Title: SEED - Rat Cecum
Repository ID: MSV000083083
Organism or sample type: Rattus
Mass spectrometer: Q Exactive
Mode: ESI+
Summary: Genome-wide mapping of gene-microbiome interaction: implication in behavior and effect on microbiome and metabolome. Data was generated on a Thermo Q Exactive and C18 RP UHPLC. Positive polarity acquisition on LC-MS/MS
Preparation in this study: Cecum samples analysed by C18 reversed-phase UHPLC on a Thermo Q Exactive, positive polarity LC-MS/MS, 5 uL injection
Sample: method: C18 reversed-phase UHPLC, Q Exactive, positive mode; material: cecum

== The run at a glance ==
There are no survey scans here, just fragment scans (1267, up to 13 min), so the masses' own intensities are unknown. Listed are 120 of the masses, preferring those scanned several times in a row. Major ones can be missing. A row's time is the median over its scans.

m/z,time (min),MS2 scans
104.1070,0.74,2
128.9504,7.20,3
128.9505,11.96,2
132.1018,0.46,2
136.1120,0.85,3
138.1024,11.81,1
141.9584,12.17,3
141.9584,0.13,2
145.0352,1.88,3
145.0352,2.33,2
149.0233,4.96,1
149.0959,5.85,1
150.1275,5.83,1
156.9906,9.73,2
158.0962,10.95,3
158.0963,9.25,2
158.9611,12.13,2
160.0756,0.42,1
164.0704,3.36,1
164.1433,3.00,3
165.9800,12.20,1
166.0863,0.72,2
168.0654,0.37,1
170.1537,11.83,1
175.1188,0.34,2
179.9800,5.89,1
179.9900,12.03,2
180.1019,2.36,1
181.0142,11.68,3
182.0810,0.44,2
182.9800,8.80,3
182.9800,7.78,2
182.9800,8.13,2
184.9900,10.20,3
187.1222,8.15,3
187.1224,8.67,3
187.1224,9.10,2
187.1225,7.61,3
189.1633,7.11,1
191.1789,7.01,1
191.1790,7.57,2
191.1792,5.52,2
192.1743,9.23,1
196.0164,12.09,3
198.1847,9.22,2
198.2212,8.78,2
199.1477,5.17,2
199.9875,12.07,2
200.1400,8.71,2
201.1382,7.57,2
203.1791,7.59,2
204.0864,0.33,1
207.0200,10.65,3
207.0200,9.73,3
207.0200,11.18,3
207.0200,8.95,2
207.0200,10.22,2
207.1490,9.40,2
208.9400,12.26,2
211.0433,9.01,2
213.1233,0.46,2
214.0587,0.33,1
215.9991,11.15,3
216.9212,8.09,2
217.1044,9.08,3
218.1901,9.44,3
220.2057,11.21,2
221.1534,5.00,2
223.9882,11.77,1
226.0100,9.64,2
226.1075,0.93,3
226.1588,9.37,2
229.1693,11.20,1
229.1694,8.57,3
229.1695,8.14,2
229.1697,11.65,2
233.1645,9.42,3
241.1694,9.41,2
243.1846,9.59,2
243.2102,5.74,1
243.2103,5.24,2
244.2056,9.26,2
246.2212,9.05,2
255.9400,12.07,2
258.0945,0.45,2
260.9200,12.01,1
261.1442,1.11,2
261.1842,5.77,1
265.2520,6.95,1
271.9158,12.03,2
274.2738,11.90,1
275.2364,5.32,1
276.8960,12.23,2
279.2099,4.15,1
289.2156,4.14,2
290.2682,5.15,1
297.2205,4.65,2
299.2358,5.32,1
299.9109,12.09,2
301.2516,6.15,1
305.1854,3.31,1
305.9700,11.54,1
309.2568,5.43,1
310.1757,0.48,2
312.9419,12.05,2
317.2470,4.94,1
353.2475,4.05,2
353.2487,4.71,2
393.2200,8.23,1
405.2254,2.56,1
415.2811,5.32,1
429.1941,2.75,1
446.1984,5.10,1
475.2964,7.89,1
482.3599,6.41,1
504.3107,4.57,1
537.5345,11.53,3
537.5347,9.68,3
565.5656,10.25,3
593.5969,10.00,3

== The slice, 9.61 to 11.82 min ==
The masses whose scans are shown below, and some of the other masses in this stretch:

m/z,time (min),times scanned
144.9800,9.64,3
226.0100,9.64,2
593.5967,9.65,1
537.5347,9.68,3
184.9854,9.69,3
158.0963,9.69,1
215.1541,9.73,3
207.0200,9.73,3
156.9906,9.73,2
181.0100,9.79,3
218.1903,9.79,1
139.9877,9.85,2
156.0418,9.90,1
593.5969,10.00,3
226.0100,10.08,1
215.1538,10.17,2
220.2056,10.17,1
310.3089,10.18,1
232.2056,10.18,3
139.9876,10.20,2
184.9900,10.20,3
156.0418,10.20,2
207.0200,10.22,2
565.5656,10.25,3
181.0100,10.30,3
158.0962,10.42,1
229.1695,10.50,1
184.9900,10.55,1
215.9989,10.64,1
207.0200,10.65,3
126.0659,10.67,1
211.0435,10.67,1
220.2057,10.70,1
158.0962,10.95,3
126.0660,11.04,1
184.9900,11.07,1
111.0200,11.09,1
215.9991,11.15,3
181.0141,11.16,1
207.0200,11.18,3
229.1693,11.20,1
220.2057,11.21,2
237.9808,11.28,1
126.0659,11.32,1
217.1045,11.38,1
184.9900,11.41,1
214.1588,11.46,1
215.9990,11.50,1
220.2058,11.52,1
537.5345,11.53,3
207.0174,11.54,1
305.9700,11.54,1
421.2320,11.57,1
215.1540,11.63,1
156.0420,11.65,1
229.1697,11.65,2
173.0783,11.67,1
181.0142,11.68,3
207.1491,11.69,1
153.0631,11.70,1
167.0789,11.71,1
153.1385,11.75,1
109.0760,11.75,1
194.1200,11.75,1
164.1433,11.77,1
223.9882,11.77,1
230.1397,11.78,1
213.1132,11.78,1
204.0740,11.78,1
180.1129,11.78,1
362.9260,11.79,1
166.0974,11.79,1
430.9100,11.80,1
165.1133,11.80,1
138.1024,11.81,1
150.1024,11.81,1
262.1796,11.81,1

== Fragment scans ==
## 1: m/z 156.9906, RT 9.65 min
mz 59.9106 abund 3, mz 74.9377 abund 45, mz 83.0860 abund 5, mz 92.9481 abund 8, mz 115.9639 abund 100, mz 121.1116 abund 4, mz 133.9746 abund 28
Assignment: Likely inorganic or metal-containing ion.

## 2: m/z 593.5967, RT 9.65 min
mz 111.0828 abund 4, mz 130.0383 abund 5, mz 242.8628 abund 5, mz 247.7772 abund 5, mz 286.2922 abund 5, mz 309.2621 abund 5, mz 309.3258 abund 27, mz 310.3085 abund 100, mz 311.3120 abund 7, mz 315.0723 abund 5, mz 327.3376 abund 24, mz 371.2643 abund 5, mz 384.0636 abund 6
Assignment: Composition C38H77N2O2+; not identified further. A better scan would help confirm this.

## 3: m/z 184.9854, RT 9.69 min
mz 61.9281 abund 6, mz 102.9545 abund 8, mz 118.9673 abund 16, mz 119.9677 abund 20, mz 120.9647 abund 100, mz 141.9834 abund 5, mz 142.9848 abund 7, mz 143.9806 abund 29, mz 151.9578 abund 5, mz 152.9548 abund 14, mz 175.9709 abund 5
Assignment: Likely inorganic or metal-containing ion.

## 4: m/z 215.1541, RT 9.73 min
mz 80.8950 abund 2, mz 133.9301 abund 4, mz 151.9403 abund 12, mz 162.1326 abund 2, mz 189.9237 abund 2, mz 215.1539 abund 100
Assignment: Ion formula probably C14H19N2+.

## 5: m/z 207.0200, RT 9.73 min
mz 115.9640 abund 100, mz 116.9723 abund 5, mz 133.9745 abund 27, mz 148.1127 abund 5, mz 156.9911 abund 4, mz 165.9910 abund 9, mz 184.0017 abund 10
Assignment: Likely inorganic or metal-containing ion. A better scan would help confirm this.

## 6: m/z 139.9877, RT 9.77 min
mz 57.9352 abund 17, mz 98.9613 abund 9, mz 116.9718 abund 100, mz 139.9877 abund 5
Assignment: Likely inorganic or metal-containing ion.

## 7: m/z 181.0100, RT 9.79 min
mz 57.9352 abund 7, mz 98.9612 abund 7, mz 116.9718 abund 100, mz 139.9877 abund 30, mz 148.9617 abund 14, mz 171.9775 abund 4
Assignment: Likely inorganic or metal-containing ion.

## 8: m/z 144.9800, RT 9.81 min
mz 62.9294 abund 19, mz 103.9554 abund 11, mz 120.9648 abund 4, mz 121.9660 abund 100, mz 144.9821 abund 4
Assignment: Likely inorganic or metal-containing ion. A better scan would help confirm this.

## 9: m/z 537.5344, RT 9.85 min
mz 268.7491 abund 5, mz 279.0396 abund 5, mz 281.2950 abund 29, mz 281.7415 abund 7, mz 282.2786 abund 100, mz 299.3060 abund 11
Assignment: [M+H]+ of C34H68N2O2; probably N-[2-(hexadecanoylamino)ethyl]hexadecanamide, CCCCCCCCCCCCCCCC(=O)NCCNC(=O)CCCCCCCCCCCCCCC or a near isomer. Likely class: Fatty Acyls.
Peak formulas, by exact mass:
299.3060 C18H39N2O+
282.2786 C18H36NO+
281.2950 C18H37N2+

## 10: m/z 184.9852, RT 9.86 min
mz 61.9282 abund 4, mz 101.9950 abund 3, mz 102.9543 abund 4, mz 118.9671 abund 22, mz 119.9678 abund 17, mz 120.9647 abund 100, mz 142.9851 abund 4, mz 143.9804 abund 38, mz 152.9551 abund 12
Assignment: Likely inorganic or metal-containing ion.

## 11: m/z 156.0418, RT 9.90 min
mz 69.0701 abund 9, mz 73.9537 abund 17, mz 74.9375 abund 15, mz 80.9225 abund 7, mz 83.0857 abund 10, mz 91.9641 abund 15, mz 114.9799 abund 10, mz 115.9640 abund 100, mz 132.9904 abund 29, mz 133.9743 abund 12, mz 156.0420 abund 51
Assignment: Likely inorganic or metal-containing ion.

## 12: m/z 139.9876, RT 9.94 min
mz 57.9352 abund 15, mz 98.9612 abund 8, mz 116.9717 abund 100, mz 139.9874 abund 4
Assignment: Likely inorganic or metal-containing ion.

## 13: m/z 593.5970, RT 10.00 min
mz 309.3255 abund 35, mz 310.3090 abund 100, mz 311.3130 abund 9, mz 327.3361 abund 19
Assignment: [M+H]+ of C38H76N2O2; probably CCCCCCCCCCCCCCCCCC(=O)NCCNC(=O)CCCCCCCCCCCCCCCCC or a near isomer.
Peak formulas, by exact mass:
327.3361 C20H43N2O+
310.3090 C20H40NO+
309.3255 C20H41N2+

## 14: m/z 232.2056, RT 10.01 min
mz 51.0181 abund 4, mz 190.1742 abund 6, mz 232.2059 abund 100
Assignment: Ion formula probably C16H26N+. A better scan would help confirm this.

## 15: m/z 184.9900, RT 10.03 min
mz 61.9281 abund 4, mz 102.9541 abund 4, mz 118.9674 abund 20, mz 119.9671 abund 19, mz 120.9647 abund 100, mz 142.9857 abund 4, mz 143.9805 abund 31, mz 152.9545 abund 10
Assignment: Likely inorganic or metal-containing ion.

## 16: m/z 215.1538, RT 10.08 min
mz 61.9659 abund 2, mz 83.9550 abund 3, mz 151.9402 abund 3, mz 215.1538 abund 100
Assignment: Ion formula probably C14H19N2+. A better scan would help confirm this.

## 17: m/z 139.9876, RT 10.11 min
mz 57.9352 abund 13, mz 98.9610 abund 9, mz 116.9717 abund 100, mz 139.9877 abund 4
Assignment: Likely inorganic or metal-containing ion.

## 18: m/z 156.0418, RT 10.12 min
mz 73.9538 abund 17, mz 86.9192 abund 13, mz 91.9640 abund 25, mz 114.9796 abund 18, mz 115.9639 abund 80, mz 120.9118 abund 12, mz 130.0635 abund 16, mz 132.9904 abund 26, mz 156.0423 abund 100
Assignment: Likely inorganic or metal-containing ion. A better scan would help confirm this.

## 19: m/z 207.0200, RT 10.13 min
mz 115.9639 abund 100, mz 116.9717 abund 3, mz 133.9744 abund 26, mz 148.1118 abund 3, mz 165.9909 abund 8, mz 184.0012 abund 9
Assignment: Likely inorganic or metal-containing ion. A better scan would help confirm this.

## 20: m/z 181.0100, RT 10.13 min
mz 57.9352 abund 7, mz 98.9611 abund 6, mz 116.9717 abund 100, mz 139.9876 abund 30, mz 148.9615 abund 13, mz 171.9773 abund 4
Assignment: Likely inorganic or metal-containing ion.

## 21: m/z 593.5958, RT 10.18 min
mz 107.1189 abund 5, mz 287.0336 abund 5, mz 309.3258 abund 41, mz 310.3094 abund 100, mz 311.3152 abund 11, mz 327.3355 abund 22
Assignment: [M+H]+ of C38H76N2O2; probably CCCCCCCCCCCCCCCCCC(=O)NCCNC(=O)CCCCCCCCCCCCCCCCC or a near isomer.
Peak formulas, by exact mass:
327.3355 C20H43N2O+
310.3094 C20H40NO+
309.3258 C20H41N2+

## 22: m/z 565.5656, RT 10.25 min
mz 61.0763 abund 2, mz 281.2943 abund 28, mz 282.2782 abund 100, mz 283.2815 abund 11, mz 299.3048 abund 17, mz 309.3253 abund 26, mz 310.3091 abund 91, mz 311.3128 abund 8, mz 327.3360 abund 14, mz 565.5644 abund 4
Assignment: [M+H]+ of C36H72N2O2; probably N-[2-(hexadecanoylamino)ethyl]octadecanamide, CCCCCCCCCCCCCCCCCC(=O)NCCNC(=O)CCCCCCCCCCCCCCC or a near isomer. Likely class: Fatty Acyls.
Peak formulas, by exact mass:
565.5644 precursor
327.3360 C20H43N2O+
310.3091 C20H40NO+
309.3253 C20H41N2+
299.3048 C18H39N2O+
282.2782 C18H36NO+
281.2943 C18H37N2+

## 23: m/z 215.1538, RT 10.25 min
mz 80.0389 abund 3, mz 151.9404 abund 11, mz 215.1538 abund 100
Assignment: Ion formula probably C14H19N2+. A better scan would help confirm this.

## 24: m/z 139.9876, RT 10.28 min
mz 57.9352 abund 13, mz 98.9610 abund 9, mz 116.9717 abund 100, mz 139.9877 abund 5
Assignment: Likely inorganic or metal-containing ion.

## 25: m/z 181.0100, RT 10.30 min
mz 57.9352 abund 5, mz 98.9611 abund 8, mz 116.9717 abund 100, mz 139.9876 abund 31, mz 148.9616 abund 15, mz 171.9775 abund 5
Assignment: Likely inorganic or metal-containing ion.

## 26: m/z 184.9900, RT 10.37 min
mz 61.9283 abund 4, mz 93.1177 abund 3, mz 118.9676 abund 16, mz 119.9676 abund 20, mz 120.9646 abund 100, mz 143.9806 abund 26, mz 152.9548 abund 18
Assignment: Likely inorganic or metal-containing ion.

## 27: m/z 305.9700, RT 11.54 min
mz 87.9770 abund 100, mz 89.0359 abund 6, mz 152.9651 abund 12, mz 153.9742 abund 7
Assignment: Likely inorganic or metal-containing ion.

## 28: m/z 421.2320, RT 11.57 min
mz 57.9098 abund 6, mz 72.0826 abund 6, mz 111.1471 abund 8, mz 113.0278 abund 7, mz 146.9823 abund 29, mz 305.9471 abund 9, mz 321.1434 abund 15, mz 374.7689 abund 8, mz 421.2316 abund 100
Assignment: [M+Na]+ of C18H39O7P; best candidate, uncertain: Tri(butoxyethyl)phosphate, CCCCOCCOP(=O)(OCCOCCCC)OCCOCCCC.

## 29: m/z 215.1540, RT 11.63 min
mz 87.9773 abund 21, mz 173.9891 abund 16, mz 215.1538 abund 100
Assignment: Ion formula probably C14H19N2+. A better scan would help confirm this.

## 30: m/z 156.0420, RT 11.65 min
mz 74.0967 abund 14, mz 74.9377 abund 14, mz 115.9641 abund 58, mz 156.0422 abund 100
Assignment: Likely inorganic or metal-containing ion. A better scan would help confirm this.

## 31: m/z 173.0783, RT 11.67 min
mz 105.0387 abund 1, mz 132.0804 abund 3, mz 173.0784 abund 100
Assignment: Likely inorganic or metal-containing ion. A better scan would help confirm this.

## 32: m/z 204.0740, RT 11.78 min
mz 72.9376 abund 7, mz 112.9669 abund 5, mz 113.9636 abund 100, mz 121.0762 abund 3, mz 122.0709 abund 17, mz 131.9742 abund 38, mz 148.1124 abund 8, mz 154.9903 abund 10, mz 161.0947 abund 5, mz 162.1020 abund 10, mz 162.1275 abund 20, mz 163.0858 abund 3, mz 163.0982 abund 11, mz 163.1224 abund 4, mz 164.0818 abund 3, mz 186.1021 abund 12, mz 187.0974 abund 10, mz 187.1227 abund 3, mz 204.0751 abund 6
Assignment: Ion formula probably C8H11N3NaO2+. Another ion of the same compound would help confirm this.

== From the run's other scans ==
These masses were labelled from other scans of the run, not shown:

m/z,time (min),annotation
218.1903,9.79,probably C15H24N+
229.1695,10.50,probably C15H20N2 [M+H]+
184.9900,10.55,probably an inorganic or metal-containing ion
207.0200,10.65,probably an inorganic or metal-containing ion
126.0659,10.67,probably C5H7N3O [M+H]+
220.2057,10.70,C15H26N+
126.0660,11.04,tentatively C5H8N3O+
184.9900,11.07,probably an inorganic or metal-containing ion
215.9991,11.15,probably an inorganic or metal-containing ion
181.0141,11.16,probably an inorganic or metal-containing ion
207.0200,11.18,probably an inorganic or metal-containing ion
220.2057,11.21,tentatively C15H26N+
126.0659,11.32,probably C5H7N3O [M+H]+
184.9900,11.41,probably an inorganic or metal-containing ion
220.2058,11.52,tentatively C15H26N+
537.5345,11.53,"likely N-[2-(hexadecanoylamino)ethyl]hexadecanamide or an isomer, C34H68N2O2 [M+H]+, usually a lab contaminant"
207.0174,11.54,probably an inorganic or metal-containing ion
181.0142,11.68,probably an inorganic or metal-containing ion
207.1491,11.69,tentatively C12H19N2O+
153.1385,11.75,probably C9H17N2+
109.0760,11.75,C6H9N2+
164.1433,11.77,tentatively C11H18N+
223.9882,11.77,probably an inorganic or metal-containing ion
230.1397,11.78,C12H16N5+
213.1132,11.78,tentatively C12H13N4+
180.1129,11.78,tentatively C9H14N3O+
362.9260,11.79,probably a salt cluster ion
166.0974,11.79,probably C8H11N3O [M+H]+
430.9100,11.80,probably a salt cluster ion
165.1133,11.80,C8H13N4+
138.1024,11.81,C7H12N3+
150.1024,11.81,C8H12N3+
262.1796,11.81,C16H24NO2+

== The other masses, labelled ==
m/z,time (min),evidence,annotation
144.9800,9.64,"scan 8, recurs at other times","probably an inorganic or metal-containing ion (perhaps background, or a peak's tail)"
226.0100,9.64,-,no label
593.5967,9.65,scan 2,probably C38H77N2O2+
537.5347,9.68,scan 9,"likely N-[2-(hexadecanoylamino)ethyl]hexadecanamide or an isomer, C34H68N2O2 [M+H]+, usually a lab contaminant"
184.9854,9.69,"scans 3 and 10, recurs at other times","probably an inorganic or metal-containing ion (perhaps background, or a peak's tail)"
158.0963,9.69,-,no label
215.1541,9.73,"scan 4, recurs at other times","tentatively C14H19N2+ (perhaps background, or a peak's tail)"
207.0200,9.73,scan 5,probably an inorganic or metal-containing ion
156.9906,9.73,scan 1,probably an inorganic or metal-containing ion
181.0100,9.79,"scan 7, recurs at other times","probably an inorganic or metal-containing ion (perhaps background, or a peak's tail)"
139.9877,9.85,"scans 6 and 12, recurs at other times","probably an inorganic or metal-containing ion (perhaps background, or a peak's tail)"
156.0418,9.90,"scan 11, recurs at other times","probably an inorganic or metal-containing ion (perhaps background, or a peak's tail)"
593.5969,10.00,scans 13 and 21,"likely CCCCCCCCCCCCCCCCCC(=O)NCCNC(=O)CCCCCCCCCCCCCCCCC or an isomer, C38H76N2O2 [M+H]+, usually a lab contaminant"
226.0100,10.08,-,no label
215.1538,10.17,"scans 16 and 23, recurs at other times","tentatively C14H19N2+ (perhaps background, or a peak's tail)"
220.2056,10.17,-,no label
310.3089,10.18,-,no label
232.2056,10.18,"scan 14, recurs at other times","tentatively C16H26N+ (perhaps background, or a peak's tail)"
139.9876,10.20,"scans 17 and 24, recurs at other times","probably an inorganic or metal-containing ion (perhaps background, or a peak's tail)"
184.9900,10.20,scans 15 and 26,probably an inorganic or metal-containing ion
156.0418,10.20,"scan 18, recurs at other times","probably an inorganic or metal-containing ion (perhaps background, or a peak's tail)"
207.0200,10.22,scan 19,probably an inorganic or metal-containing ion
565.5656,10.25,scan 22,"likely N-[2-(hexadecanoylamino)ethyl]octadecanamide or an isomer, C36H72N2O2 [M+H]+, usually a lab contaminant"
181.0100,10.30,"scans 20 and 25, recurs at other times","probably an inorganic or metal-containing ion (perhaps background, or a peak's tail)"
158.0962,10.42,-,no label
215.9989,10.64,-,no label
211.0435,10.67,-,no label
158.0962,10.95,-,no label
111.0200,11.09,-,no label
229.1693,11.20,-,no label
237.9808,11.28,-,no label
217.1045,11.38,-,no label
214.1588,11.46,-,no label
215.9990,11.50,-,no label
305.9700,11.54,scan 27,probably an inorganic or metal-containing ion
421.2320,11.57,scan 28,"tentatively Tri(butoxyethyl)phosphate, C18H39O7P [M+Na]+, usually a lab contaminant"
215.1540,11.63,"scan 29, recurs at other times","tentatively C14H19N2+ (perhaps background, or a peak's tail)"
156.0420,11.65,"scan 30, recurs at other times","probably an inorganic or metal-containing ion (perhaps background, or a peak's tail)"
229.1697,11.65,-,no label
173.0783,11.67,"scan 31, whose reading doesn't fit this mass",no label
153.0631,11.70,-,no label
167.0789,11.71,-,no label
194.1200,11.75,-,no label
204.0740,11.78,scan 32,tentatively C8H11N3NaO2+